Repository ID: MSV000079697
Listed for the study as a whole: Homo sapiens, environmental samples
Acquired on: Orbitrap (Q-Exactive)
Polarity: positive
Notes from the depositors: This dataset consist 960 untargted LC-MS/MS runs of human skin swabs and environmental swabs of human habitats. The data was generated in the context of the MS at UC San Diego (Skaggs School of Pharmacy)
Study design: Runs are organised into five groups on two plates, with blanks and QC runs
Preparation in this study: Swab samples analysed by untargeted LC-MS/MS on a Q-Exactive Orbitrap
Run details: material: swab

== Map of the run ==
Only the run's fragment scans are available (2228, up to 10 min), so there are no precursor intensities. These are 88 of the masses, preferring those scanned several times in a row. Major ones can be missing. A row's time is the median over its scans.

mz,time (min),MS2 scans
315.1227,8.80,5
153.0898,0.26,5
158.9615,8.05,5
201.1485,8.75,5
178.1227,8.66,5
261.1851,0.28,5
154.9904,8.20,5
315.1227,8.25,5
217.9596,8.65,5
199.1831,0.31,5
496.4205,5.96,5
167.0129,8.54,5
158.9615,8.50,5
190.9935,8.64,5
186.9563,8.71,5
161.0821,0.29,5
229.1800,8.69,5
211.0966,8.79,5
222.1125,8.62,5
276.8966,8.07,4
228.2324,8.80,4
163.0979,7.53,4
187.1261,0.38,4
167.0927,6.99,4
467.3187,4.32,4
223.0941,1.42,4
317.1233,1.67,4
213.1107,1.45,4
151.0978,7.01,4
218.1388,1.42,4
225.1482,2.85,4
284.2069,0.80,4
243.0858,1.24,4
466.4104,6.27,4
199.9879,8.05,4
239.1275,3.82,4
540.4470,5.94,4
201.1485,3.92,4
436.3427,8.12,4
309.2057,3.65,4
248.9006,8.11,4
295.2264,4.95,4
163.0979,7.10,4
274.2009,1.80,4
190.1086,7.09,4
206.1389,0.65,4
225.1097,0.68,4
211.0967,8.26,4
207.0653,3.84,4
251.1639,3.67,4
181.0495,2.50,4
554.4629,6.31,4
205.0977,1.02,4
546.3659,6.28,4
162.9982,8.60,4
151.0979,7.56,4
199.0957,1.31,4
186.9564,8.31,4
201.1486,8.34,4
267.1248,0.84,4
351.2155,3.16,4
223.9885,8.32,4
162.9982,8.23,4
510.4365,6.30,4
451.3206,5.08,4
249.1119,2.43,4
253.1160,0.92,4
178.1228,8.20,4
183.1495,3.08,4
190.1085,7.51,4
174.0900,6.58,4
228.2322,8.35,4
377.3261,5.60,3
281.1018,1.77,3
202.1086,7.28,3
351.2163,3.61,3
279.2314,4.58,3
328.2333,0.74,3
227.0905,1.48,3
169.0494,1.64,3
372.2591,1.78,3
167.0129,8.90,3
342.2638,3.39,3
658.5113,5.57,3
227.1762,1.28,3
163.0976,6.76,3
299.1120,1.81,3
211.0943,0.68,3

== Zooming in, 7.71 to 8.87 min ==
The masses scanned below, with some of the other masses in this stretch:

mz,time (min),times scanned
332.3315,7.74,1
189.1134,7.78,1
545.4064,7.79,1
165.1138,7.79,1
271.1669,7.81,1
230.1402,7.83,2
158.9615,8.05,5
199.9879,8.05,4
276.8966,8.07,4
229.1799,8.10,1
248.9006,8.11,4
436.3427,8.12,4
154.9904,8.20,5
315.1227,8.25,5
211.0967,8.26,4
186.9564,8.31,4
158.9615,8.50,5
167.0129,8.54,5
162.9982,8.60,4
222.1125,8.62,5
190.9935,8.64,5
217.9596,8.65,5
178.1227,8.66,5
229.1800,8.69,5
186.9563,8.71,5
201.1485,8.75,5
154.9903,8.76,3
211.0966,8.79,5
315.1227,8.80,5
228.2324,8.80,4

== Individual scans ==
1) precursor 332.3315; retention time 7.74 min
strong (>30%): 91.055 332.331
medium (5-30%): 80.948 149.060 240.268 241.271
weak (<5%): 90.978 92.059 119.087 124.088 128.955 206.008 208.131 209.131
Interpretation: Ion formula C23H42N+; adduct and structure open. Estimated probability 1.00.
Annotated peaks:
- 332.331 precursor
- 240.268 C16H34N+
- 91.055 C7H7+

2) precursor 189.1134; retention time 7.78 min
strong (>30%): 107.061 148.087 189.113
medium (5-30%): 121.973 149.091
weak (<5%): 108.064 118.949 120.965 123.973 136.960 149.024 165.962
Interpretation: Ion formula C10H13N4+; adduct and structure open. Estimated probability 1.00.
Annotated peaks:
- 189.113 precursor
- 148.087 C8H10N3+
- 107.061 C6H7N2+

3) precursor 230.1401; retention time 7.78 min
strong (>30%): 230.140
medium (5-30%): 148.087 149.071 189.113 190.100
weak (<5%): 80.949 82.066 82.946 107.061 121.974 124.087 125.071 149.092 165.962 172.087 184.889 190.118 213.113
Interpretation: Ion formula C12H16N5+; adduct and structure open. Estimated probability 0.94.
Annotated peaks:
- 230.140 precursor
- 213.113 C12H13N4+
- 189.113 C10H13N4+
- 172.087 C10H10N3+
- 148.087 C8H10N3+
- 124.087 C6H10N3+
- 107.061 C6H7N2+

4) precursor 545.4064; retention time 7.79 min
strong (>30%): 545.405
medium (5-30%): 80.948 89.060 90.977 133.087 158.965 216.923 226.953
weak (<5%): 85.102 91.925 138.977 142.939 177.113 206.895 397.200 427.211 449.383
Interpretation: Fragments with one fitting formula: 133.087 C6H13O3+, 89.060 C4H9O2+, 85.102 C6H13+. No confident formula. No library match.

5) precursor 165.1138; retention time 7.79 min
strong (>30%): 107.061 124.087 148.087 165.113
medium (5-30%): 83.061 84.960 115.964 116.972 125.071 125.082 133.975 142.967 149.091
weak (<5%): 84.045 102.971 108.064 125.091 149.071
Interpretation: Ion formula C8H13N4+; adduct and structure open. Estimated probability 1.00.
Annotated peaks:
- 165.113 precursor
- 148.087 C8H10N3+
- 125.082 C5H9N4+
- 124.087 C6H10N3+
- 107.061 C6H7N2+
- 83.061 C4H7N2+

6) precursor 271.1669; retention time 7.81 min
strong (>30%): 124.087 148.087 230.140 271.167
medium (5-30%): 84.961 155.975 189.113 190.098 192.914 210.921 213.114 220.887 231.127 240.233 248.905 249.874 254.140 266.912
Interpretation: Ion formula C14H19N6+; adduct and structure open. This ion alone may not settle the call. Estimated probability 0.96.
Annotated peaks:
- 271.167 precursor
- 254.140 C14H16N5+
- 230.140 C12H16N5+
- 213.114 C12H13N4+
- 189.113 C10H13N4+
- 148.087 C8H10N3+
- 124.087 C6H10N3+

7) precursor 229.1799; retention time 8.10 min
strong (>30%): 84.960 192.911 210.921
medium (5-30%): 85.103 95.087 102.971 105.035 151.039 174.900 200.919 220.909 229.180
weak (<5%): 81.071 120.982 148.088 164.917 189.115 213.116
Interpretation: Ion formula probably C13H25O3+. The call may need more than this one scan. Much of the strong signal is not assigned to this ion.

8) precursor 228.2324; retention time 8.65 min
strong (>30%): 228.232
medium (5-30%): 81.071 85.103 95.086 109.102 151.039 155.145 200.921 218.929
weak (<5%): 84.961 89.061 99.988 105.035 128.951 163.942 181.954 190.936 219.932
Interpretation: Reads as inorganic or metal-containing ion. A better scan would help confirm this. Estimated probability 0.78.

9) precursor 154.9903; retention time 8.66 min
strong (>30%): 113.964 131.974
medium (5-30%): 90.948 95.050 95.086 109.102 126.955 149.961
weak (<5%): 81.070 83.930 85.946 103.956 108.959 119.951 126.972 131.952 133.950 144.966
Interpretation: Reads as inorganic or metal-containing ion. Estimated probability 0.80.

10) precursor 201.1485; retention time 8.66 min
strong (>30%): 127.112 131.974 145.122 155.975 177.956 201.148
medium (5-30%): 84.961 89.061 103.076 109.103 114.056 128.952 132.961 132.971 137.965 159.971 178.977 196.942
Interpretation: Ion formula probably C11H21O3+.

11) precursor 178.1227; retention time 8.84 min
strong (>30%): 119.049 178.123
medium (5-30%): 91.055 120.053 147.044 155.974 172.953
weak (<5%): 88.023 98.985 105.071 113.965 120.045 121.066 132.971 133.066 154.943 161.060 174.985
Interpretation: Ion formula C11H16NO+; adduct and structure open. Estimated probability 1.00.
Annotated peaks:
- 178.123 precursor
- 119.049 C8H7O+
- 91.055 C7H7+

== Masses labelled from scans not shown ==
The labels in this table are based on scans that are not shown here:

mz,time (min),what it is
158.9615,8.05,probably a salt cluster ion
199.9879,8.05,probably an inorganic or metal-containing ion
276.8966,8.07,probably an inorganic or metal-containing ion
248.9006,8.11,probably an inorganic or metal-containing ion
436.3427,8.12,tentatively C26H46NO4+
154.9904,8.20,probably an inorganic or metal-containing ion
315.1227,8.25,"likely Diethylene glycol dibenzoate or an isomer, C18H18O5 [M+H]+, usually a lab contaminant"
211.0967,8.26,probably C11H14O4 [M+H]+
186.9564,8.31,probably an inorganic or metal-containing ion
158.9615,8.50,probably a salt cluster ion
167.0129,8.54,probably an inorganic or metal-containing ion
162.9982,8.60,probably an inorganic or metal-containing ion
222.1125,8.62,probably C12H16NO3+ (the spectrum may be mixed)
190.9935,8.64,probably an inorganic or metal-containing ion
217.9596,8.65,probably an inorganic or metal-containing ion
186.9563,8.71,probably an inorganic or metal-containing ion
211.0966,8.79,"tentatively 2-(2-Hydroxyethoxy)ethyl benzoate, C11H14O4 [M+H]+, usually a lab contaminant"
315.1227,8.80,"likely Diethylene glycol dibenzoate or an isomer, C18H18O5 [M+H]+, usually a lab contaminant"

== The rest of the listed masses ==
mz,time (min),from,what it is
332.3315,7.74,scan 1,C23H42N+
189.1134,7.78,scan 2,C10H13N4+
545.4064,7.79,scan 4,unknown
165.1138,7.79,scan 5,C8H13N4+
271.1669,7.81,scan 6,probably C14H19N6+
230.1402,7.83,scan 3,C12H16N5+
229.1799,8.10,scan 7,tentatively C13H25O3+ (the spectrum may be mixed)
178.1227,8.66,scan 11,C11H16NO+
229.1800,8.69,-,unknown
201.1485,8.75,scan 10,tentatively C11H21O3+
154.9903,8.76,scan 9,probably an inorganic or metal-containing ion
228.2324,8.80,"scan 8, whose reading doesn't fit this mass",unknown